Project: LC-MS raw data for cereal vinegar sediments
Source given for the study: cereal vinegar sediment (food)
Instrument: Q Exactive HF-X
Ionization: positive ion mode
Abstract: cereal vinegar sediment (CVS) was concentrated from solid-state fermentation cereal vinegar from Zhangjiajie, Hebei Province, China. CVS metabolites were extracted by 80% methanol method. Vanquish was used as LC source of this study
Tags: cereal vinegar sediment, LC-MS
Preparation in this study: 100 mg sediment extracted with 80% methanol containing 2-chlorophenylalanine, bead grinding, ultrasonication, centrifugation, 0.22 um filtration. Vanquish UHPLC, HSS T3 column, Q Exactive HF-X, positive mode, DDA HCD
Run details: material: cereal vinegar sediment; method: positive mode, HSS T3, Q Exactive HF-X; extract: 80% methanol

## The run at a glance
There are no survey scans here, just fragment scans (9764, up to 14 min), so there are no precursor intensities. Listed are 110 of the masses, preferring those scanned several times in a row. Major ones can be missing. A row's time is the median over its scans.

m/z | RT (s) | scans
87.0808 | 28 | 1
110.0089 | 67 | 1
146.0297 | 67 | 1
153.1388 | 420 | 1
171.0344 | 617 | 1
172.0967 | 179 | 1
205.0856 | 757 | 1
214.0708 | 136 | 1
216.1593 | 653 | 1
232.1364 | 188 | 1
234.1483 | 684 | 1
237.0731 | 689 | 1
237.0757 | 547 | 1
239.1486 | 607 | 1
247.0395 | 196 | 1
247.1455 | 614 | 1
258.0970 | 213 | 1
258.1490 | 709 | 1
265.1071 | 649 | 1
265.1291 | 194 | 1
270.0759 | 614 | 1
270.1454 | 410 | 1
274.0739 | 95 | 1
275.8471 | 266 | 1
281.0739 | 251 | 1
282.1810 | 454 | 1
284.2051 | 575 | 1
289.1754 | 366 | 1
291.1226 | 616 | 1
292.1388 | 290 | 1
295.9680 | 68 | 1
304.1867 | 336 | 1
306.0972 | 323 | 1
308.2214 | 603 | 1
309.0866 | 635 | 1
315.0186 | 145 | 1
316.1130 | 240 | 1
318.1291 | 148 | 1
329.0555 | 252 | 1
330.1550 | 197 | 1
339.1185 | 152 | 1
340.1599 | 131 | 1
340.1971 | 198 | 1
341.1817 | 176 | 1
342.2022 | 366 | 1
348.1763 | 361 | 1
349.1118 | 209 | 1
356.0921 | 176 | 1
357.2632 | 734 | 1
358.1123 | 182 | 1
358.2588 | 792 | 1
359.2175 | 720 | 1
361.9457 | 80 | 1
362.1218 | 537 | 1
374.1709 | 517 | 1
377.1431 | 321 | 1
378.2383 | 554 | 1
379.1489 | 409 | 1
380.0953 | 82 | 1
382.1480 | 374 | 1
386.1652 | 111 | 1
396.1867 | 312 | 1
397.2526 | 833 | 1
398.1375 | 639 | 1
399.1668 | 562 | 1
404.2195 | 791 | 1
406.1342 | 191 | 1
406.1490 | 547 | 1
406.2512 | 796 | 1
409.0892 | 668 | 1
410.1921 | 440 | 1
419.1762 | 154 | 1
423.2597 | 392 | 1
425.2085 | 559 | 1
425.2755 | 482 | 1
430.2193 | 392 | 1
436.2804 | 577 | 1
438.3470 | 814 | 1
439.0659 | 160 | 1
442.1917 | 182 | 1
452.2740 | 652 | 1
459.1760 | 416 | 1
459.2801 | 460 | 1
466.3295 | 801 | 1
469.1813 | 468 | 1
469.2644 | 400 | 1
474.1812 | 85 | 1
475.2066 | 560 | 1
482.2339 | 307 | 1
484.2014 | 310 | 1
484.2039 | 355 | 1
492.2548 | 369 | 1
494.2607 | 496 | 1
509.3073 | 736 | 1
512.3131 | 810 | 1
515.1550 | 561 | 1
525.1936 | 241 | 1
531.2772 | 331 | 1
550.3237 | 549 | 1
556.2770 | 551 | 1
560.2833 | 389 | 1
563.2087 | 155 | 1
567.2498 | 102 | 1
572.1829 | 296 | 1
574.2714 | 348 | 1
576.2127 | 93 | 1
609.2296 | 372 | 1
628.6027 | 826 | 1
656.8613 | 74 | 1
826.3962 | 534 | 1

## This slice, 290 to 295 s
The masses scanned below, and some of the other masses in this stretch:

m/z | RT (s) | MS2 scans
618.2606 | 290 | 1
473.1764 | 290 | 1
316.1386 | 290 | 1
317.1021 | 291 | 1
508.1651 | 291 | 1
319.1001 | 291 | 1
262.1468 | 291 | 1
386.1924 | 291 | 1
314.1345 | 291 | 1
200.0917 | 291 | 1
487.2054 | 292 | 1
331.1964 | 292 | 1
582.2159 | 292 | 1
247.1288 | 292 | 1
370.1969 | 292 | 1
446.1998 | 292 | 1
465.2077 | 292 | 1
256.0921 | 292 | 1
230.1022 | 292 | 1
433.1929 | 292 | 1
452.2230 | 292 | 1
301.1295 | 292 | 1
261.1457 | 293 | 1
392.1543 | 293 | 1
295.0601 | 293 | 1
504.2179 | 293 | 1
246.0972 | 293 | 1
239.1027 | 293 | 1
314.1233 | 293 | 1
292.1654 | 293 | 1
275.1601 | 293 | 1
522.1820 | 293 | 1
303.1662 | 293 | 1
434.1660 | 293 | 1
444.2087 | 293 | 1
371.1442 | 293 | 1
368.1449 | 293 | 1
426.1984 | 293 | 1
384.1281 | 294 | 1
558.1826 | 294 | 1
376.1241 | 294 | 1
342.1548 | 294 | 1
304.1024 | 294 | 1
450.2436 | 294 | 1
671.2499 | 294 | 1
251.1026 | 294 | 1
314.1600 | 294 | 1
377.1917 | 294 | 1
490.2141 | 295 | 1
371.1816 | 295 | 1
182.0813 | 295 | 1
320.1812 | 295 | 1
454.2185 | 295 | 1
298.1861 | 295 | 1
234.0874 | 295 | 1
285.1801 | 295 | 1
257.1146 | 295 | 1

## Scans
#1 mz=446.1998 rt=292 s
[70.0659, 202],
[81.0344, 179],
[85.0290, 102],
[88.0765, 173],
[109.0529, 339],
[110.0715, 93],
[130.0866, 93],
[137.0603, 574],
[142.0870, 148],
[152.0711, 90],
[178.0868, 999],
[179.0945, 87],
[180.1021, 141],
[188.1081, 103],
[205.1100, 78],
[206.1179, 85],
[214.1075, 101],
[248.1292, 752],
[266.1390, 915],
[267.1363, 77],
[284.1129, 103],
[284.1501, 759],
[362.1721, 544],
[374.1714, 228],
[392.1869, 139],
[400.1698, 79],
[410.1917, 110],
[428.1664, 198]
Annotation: Mass differences fit C6H12O6 to 266.1390. Fragments with one fitting formula: 152.0711 C8H10NO2+, 142.0870 C7H12NO2+, 130.0866 C6H12NO2+, 110.0715 C5H8N3+, 88.0765 C4H10NO+, 85.0290 C4H5O2+, 81.0344 C5H5O+, 70.0659 C4H8N+. Ranked ion formulas (unconfirmed): C24H32NO5S+, score 0.19.

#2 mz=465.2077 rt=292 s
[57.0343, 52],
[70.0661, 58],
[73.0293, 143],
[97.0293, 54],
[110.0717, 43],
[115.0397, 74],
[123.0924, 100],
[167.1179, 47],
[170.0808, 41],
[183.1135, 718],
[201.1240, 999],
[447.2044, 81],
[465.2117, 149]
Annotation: Fragments with one fitting formula: 123.0924 C7H11N2+, 115.0397 C5H7O3+, 97.0293 C5H5O2+, 57.0343 C3H5O+.

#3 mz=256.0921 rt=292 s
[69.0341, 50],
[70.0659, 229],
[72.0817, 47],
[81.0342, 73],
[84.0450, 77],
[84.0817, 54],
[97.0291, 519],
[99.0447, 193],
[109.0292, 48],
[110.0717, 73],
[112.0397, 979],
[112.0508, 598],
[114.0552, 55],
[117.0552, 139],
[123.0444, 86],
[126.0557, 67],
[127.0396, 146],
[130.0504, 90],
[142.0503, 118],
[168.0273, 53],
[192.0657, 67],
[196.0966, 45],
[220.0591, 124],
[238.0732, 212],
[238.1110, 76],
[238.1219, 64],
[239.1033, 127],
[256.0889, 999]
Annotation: Fragments with one fitting formula: 142.0503 C6H8NO3+, 130.0504 C5H8NO3+, 127.0396 C6H7O3+, 126.0557 C6H8NO2+, 123.0444 C7H7O2+, 117.0552 C5H9O3+, 114.0552 C5H8NO2+, 112.0508 C4H6N3O+, 112.0397 C5H6NO2+, 110.0717 C5H8N3+, 99.0447 C5H7O2+, 97.0291 C5H5O2+, 84.0817 C5H10N+, 84.0450 C4H6NO+, 81.0342 C5H5O+, 70.0659 C4H8N+, 69.0341 C4H5O+. Ranked ion formulas (unconfirmed): C10H14N3O5+, score 0.44.

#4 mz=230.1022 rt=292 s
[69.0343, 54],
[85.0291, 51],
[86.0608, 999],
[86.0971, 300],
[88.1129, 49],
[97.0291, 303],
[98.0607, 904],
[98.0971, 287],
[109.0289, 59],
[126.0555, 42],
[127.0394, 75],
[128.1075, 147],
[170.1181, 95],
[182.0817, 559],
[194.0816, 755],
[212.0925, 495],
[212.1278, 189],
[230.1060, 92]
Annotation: The ion is C10H16NO5+.
Fragment ions: 69.0343 C4H5O+ loss of C6H11NO4; 85.0291 C4H5O2+ loss of C6H11NO3; 86.0608 C4H8NO+ loss of C6H8O4; 86.0971 C5H12N+ loss of C5H4O5; 97.0291 C5H5O2+ loss of C5H11NO3; 98.0607 C5H8NO+ loss of C5H8O4; 98.0971 C6H12N+ loss of C4H4O5; 109.0289 C6H5O2+ loss of C4H11NO3; 126.0555 C6H8NO2+ loss of C4H8O3; 127.0394 C6H7O3+ loss of C4H9NO2; 128.1075 C7H14NO+ loss of C3H2O4; 182.0817 C9H12NO3+ loss of CH4O2; 194.0816 C10H12NO3+ loss of 2 H2O; 212.0925 C10H14NO4+ loss of H2O; 230.1060 precursor

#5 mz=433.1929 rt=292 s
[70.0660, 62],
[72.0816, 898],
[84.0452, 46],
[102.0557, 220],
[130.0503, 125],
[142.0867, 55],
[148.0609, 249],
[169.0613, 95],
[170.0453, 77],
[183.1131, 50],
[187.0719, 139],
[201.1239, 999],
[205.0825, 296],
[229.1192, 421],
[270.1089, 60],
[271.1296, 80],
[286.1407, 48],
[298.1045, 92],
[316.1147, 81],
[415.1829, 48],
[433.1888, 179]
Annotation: Ranked ion formulas (unconfirmed): C17H29N4O9+, score 0.58. The first would be C17H28N4O9 as [M+H]+. If C17H29N4O9+: assigned product ions: 415.1829 C17H27N4O8+, 316.1147 C12H18N3O7+, 298.1045 C12H16N3O6+, 286.1407 C12H20N3O5+, 271.1296 C12H19N2O5+, 270.1089 C11H16N3O5+, 229.1192 C10H17N2O4+, 205.0825 C7H13N2O5+, 201.1239 C9H17N2O3+, 187.0719 C7H11N2O4+, 183.1131 C9H15N2O2+, 170.0453 C7H8NO4+, 169.0613 C7H9N2O3+, 148.0609 C5H10NO4+, 142.0867 C7H12NO2+, 130.0503 C5H8NO3+, 102.0557 C4H8NO2+, 84.0452 C4H6NO+, 72.0816 C4H10N+, 70.0660 C4H8N+.

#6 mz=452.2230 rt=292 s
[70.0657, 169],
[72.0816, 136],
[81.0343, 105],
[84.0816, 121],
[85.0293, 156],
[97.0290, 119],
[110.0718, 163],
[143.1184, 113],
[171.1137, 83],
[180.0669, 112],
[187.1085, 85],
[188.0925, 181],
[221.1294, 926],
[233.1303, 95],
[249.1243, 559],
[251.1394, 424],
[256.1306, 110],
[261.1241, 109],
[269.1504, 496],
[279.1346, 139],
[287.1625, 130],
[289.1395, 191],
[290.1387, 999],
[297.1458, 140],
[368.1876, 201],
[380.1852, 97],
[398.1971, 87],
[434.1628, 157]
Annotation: Fragments with one fitting formula: 171.1137 C8H15N2O2+, 143.1184 C7H15N2O+, 110.0718 C5H8N3+, 97.0290 C5H5O2+, 85.0293 C4H5O2+, 84.0816 C5H10N+, 81.0343 C5H5O+, 72.0816 C4H10N+, 70.0657 C4H8N+.

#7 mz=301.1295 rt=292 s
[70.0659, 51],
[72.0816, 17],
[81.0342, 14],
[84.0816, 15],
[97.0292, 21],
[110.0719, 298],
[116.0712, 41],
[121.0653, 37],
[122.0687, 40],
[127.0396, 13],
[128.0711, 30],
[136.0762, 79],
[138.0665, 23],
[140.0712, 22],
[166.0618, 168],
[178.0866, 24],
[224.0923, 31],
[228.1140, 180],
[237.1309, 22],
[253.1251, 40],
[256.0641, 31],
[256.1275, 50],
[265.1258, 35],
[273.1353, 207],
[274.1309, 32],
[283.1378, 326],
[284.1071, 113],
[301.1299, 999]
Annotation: Tentative composition C15H17N4O3+.
Fragment ions: 70.0659 C4H8N+; 72.0816 C4H10N+; 81.0342 C5H5O+; 84.0816 C5H10N+; 97.0292 C5H5O2+; 110.0719 C5H8N3+ loss of C10H9NO3; 116.0712 C5H10NO2+ loss of C10H7N3O; 121.0653 C8H9O+ loss of C7H8N4O2; 127.0396 C6H7O3+ loss of C9H10N4; 128.0711 C6H10NO2+ loss of C9H7N3O; 136.0762 C8H10NO+ loss of C7H7N3O2; 138.0665 C6H8N3O+ loss of C9H9NO2; 140.0712 C7H10NO2+ loss of C8H7N3O; 166.0618 C7H8N3O2+ loss of C8H9NO; 178.0866 C10H12NO2+ loss of C5H5N3O; 228.1140 C13H14N3O+ loss of C2H3NO2; 273.1353 C14H17N4O2+ loss of CO; 301.1299 precursor

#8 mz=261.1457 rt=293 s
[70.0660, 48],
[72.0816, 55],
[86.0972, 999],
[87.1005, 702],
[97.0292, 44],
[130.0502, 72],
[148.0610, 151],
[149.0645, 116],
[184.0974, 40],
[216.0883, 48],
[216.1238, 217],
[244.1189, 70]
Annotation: C11H21N2O5+; most likely C11H20N2O5 as [M+H]+. No structure assigned. Likely class: Carboxylic acids and derivatives.
Fragment ions: 70.0660 C4H8N+ loss of C7H13NO5; 72.0816 C4H10N+ loss of C7H11NO5; 86.0972 C5H12N+ loss of C6H9NO5; 97.0292 C5H5O2+ loss of C6H16N2O3; 130.0502 C5H8NO3+ loss of C6H13NO2; 148.0610 C5H10NO4+ loss of C6H11NO; 184.0974 C9H14NO3+ loss of C2H7NO2; 216.0883 C9H14NO5+ loss of C2H7N; 216.1238 C10H18NO4+ loss of CH3NO; 244.1189 C11H18NO5+ loss of NH3
Possible structures for C11H20N2O5 [M+H]+ (probability): Isoleucylglutamate, CCC(C)C(N)C(=O)NC(CCC(=O)O)C(=O)O: 0.16; Leu-Glu, CC(C)CC(N)C(=O)NC(CCC(=O)O)C(=O)O: 0.08; something else: 0.76

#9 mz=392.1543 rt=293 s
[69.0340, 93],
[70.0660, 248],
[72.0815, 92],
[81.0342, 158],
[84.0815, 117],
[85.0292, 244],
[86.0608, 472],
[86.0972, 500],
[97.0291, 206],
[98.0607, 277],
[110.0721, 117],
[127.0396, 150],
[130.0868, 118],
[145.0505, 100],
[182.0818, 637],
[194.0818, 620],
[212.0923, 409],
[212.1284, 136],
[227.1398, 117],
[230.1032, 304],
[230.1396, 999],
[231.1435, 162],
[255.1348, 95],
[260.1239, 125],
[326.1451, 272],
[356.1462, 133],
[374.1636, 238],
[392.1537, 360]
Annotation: Tentative composition C16H26NO10+.
Fragment ions: 69.0340 C4H5O+; 70.0660 C4H8N+; 72.0815 C4H10N+; 81.0342 C5H5O+; 84.0815 C5H10N+; 85.0292 C4H5O2+; 86.0608 C4H8NO+; 86.0972 C5H12N+; 97.0291 C5H5O2+; 98.0607 C5H8NO+; 127.0396 C6H7O3+; 130.0868 C6H12NO2+; 145.0505 C6H9O4+; 182.0818 C9H12NO3+; 194.0818 C10H12NO3+ loss of C6H14O7; 212.0923 C10H14NO4+ loss of C6H12O6; 212.1284 C11H18NO3+ loss of C5H8O7; 230.1032 C10H16NO5+ loss of C6H10O5; 230.1396 C11H20NO4+ loss of C5H6O6; 326.1451 C12H24NO9+ loss of C4H2O; 392.1537 precursor

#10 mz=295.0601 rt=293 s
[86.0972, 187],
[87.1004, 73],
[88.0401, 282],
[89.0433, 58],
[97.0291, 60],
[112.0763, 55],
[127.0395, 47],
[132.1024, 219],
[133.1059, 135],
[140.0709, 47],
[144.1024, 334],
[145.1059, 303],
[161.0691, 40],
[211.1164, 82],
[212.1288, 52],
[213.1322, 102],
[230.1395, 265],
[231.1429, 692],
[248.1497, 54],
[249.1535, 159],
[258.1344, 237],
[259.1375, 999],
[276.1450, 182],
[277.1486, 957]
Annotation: Fragments with one fitting formula: 144.1024 C7H14NO2+, 132.1024 C6H14NO2+, 112.0763 C6H10NO+, 97.0291 C5H5O2+, 88.0401 C3H6NO2+, 86.0972 C5H12N+.

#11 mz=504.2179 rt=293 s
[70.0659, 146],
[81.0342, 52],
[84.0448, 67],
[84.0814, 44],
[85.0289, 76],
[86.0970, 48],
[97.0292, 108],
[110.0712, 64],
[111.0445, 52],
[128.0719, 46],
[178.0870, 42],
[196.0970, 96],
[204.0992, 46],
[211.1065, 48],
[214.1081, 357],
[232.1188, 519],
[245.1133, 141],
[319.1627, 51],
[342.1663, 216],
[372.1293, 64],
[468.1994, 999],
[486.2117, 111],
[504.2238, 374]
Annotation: C21H34N3O11+; most likely C21H33N3O11 as [M+H]+. No structure assigned.
Fragment ions: 70.0659 C4H8N+; 81.0342 C5H5O+; 84.0448 C4H6NO+; 84.0814 C5H10N+; 85.0289 C4H5O2+; 86.0970 C5H12N+; 97.0292 C5H5O2+; 110.0712 C5H8N3+; 111.0445 C6H7O2+; 128.0719 C6H10NO2+; 178.0870 C10H12NO2+; 196.0970 C10H14NO3+; 204.0992 C7H14N3O4+; 214.1081 C10H16NO4+; 232.1188 C10H18NO5+; 245.1133 C10H17N2O5+; 342.1663 C15H24N3O6+ loss of C6H10O5; 372.1293 C16H22NO9+ loss of C5H12N2O2; 468.1994 C21H30N3O9+ loss of 2 H2O; 486.2117 C21H32N3O10+ loss of H2O; 504.2238 precursor

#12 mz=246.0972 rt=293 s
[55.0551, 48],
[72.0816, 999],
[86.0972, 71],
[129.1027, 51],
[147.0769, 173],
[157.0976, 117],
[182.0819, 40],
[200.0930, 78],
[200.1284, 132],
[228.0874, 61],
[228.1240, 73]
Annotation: C10H16NO6+; most likely C10H15NO6 as [M+H]+. No structure assigned. Likely class: Carboxylic acids and derivatives.
Fragment ions: 55.0551 C4H7+ loss of C6H9NO6; 72.0816 C4H10N+ loss of C6H6O6; 86.0972 C5H12N+ loss of C5H4O6; 182.0819 C9H12NO3+ loss of CH2O2 + H2O; 200.0930 C9H14NO4+ loss of CH2O2; 228.0874 C10H14NO5+ loss of H2O

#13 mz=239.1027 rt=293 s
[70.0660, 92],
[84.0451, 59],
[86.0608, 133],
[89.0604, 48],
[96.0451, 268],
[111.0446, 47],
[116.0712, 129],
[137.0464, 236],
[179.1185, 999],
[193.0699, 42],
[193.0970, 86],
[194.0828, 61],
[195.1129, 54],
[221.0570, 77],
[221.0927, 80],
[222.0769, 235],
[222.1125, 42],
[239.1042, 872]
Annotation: The ion is C11H15N2O4+. Likely class: Carboxylic acids and derivatives.
Fragment ions: 70.0660 C4H8N+ loss of C7H7NO4; 84.0451 C4H6NO+ loss of C7H9NO3; 86.0608 C4H8NO+ loss of C7H7NO3; 89.0604 C4H9O2+ loss of C7H6N2O2; 96.0451 C5H6NO+ loss of C6H9NO3; 111.0446 C6H7O2+ loss of C5H8N2O2; 116.0712 C5H10NO2+ loss of C6H5NO2; 194.0828 C10H12NO3+ loss of CH3NO; 195.1129 C10H15N2O2+ loss of CO2; 221.0927 C11H13N2O3+ loss of H2O; 222.0769 C11H12NO4+ loss of NH3; 239.1042 precursor

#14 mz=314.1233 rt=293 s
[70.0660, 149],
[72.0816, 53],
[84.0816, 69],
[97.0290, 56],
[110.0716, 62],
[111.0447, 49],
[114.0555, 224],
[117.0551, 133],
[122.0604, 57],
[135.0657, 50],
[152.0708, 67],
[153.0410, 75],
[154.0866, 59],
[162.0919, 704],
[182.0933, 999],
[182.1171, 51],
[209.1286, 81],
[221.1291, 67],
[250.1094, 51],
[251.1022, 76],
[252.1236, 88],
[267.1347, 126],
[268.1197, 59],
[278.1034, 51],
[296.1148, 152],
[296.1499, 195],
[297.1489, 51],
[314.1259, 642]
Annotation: Tentative composition C14H20NO7+. This scan alone may not settle the call.
Fragment ions: 70.0660 C4H8N+; 72.0816 C4H10N+; 84.0816 C5H10N+; 97.0290 C5H5O2+; 111.0447 C6H7O2+; 114.0555 C5H8NO2+; 117.0551 C5H9O3+ loss of C9H11NO4; 122.0604 C7H8NO+ loss of C7H12O6; 135.0657 C5H11O4+ loss of C9H9NO3; 152.0708 C8H10NO2+ loss of C6H10O5; 153.0410 C4H9O6+ loss of C10H11NO; 154.0866 C8H12NO2+ loss of C6H8O5; 162.0919 C10H12NO+ loss of C4H8O6; 250.1094 C13H16NO4+ loss of CH2O2 + H2O; 252.1236 C13H18NO4+ loss of CH2O3; 268.1197 C13H18NO5+ loss of CH2O2; 278.1034 C14H16NO5+ loss of 2 H2O; 296.1148 C14H18NO6+ loss of H2O; 314.1259 precursor

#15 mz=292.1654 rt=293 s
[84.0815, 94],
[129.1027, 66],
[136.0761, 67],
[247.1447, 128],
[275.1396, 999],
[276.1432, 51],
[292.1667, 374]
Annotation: The ion is C15H22N3O3+. Likely class: Carboxylic acids and derivatives.
Fragment ions: 84.0815 C5H10N+; 129.1027 C6H13N2O+ loss of C9H9NO2; 136.0761 C8H10NO+ loss of C7H12N2O2; 247.1447 C14H19N2O2+ loss of CH3NO; 275.1396 C15H19N2O3+ loss of NH3; 292.1667 precursor

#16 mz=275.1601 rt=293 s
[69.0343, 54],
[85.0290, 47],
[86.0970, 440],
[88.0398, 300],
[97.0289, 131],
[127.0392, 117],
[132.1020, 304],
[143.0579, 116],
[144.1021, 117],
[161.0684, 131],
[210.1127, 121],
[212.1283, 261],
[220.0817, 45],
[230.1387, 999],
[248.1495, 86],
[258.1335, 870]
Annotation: Mass differences fit CH3NO to 230.1387. Fragments with one fitting formula: 127.0392 C6H7O3+, 97.0289 C5H5O2+, 88.0398 C3H6NO2+, 86.0970 C5H12N+, 69.0343 C4H5O+.

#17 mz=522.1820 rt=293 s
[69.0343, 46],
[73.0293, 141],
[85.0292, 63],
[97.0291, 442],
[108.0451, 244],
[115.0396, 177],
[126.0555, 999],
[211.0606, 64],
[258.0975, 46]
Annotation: Tentative composition C21H32NO14+.
Fragment ions: 69.0343 C4H5O+; 73.0293 C3H5O2+; 85.0292 C4H5O2+; 97.0291 C5H5O2+; 108.0451 C6H6NO+; 115.0396 C5H7O3+; 126.0555 C6H8NO2+; 211.0606 C10H11O5+; 258.0975 C11H16NO6+

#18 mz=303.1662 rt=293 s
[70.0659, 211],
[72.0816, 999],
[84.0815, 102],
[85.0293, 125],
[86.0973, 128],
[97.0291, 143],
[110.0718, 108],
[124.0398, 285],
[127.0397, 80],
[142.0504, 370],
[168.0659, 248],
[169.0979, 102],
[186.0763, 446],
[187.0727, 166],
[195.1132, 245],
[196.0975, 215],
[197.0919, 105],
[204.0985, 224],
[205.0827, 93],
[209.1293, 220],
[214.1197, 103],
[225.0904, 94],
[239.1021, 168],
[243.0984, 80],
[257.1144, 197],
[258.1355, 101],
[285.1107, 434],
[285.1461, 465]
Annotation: Fragments with one fitting formula: 169.0979 C8H13N2O2+, 168.0659 C8H10NO3+, 142.0504 C6H8NO3+, 124.0398 C6H6NO2+, 110.0718 C5H8N3+, 97.0291 C5H5O2+, 86.0973 C5H12N+, 85.0293 C4H5O2+, 84.0815 C5H10N+, 72.0816 C4H10N+, 70.0659 C4H8N+.

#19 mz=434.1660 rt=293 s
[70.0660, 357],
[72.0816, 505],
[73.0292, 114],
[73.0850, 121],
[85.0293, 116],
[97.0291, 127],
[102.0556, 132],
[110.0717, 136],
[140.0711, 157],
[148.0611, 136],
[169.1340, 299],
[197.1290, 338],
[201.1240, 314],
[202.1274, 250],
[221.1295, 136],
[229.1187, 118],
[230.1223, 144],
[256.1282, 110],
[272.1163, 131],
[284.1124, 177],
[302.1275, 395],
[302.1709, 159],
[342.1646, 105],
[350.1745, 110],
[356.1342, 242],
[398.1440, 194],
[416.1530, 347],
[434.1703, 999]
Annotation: Fragments with one fitting formula: 169.1340 C9H17N2O+, 148.0611 C5H10NO4+, 140.0711 C7H10NO2+, 110.0717 C5H8N3+, 102.0556 C4H8NO2+, 97.0291 C5H5O2+, 85.0293 C4H5O2+, 73.0292 C3H5O2+, 72.0816 C4H10N+, 70.0660 C4H8N+.

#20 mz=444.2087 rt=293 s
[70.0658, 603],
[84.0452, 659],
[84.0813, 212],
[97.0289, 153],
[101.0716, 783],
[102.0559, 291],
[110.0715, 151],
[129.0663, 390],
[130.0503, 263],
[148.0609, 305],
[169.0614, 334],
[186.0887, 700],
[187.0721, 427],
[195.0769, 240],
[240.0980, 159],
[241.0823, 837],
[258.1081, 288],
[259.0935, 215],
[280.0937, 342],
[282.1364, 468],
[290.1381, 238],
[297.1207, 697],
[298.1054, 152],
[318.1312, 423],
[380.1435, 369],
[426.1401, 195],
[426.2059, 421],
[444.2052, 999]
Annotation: Fragments with one fitting formula: 169.0614 C7H9N2O3+, 148.0609 C5H10NO4+, 130.0503 C5H8NO3+, 129.0663 C5H9N2O2+, 110.0715 C5H8N3+, 102.0559 C4H8NO2+, 101.0716 C4H9N2O+, 97.0289 C5H5O2+, 84.0813 C5H10N+, 84.0452 C4H6NO+, 70.0658 C4H8N+. Ranked ion formulas (unconfirmed): C18H30N5O8+, score 0.14.

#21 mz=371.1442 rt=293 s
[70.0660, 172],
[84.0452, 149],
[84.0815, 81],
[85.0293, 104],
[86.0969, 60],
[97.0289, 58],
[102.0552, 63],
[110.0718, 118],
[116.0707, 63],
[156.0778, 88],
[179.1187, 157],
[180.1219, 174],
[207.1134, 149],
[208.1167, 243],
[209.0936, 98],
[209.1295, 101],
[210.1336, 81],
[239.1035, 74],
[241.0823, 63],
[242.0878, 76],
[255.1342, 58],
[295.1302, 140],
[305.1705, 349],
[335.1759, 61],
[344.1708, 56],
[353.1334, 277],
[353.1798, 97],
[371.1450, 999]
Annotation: Mass differences fit C5H8O4 to 239.1035, C6H10O5 to 209.0936. Fragments with one fitting formula: 156.0778 C6H10N3O2+, 116.0707 C5H10NO2+, 110.0718 C5H8N3+, 102.0552 C4H8NO2+, 97.0289 C5H5O2+, 86.0969 C5H12N+, 85.0293 C4H5O2+, 84.0815 C5H10N+, 84.0452 C4H6NO+, 70.0660 C4H8N+.

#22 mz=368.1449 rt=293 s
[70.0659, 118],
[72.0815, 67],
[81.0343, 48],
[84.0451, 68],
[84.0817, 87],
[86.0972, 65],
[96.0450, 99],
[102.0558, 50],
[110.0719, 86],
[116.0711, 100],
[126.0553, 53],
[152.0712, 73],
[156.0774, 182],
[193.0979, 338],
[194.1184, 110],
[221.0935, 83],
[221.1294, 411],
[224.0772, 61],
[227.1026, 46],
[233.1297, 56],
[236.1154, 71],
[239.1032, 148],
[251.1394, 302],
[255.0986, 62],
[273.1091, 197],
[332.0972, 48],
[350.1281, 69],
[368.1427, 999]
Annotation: Mass differences fit C5H7NO3 to 239.1032. Ranked ion formulas (unconfirmed): C16H22N3O7+, score 0.73. The first would be C16H21N3O7 as [M+H]+. If C16H22N3O7+: fragments: 273.1091 C11H17N2O6+, 255.0986 C11H15N2O5+, 251.1394 C13H19N2O3+, 239.1032 C11H15N2O4+, 233.1297 C13H17N2O2+, 224.0772 C7H14NO7+, 221.1294 C12H17N2O2+, 221.0935 C11H13N2O3+, 194.1184 C11H16NO2+, 193.0979 C10H13N2O2+, 156.0774 C6H10N3O2+, 152.0712 C8H10NO2+, 126.0553 C6H8NO2+, 116.0711 C5H10NO2+, 110.0719 C5H8N3+, 102.0558 C4H8NO2+, 96.0450 C5H6NO+, 86.0972 C5H12N+, 84.0817 C5H10N+, 84.0451 C4H6NO+, 81.0343 C5H5O+, 72.0815 C4H10N+, 70.0659 C4H8N+.

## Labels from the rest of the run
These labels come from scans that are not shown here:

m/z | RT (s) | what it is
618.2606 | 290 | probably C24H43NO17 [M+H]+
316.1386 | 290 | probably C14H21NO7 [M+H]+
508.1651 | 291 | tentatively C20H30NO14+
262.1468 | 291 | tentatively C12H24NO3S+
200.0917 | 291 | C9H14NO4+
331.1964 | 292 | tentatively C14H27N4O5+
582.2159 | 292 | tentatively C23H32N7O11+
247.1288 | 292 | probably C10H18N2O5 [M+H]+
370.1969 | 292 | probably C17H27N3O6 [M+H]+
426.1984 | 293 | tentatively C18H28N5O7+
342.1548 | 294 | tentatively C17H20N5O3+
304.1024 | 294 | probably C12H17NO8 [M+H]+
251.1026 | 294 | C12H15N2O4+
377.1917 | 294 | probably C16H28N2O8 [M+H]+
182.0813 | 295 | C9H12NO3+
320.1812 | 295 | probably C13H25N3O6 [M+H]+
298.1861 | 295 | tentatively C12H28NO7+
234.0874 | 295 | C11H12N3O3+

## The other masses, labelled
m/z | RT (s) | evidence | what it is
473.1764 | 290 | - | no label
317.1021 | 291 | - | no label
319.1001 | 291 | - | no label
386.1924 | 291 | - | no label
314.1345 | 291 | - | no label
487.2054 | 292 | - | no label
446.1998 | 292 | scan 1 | no label
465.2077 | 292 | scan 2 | no label
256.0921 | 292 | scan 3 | no label
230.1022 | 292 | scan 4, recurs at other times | C10H16NO5+ (perhaps background, or a peak's tail)
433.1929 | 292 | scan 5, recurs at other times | no label (perhaps background, or a peak's tail)
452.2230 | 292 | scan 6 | no label
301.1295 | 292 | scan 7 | tentatively C15H17N4O3+
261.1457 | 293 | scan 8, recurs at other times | probably C11H20N2O5 [M+H]+ (perhaps background, or a peak's tail)
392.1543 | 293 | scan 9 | tentatively C16H26NO10+
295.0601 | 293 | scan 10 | no label
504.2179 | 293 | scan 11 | probably C21H33N3O11 [M+H]+
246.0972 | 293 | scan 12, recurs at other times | probably C10H15NO6 [M+H]+ (perhaps background, or a peak's tail)
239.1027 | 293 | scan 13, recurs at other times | C11H15N2O4+ (perhaps background, or a peak's tail)
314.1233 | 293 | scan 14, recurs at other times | tentatively C14H20NO7+ (perhaps background, or a peak's tail)
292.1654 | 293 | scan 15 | C15H22N3O3+
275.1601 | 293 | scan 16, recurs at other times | no label (perhaps background, or a peak's tail)
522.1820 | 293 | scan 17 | tentatively C21H32NO14+
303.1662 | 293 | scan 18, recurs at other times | no label (perhaps background, or a peak's tail)
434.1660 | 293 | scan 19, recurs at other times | no label (perhaps background, or a peak's tail)
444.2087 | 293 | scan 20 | no label
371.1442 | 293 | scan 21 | no label
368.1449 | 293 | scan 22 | no label
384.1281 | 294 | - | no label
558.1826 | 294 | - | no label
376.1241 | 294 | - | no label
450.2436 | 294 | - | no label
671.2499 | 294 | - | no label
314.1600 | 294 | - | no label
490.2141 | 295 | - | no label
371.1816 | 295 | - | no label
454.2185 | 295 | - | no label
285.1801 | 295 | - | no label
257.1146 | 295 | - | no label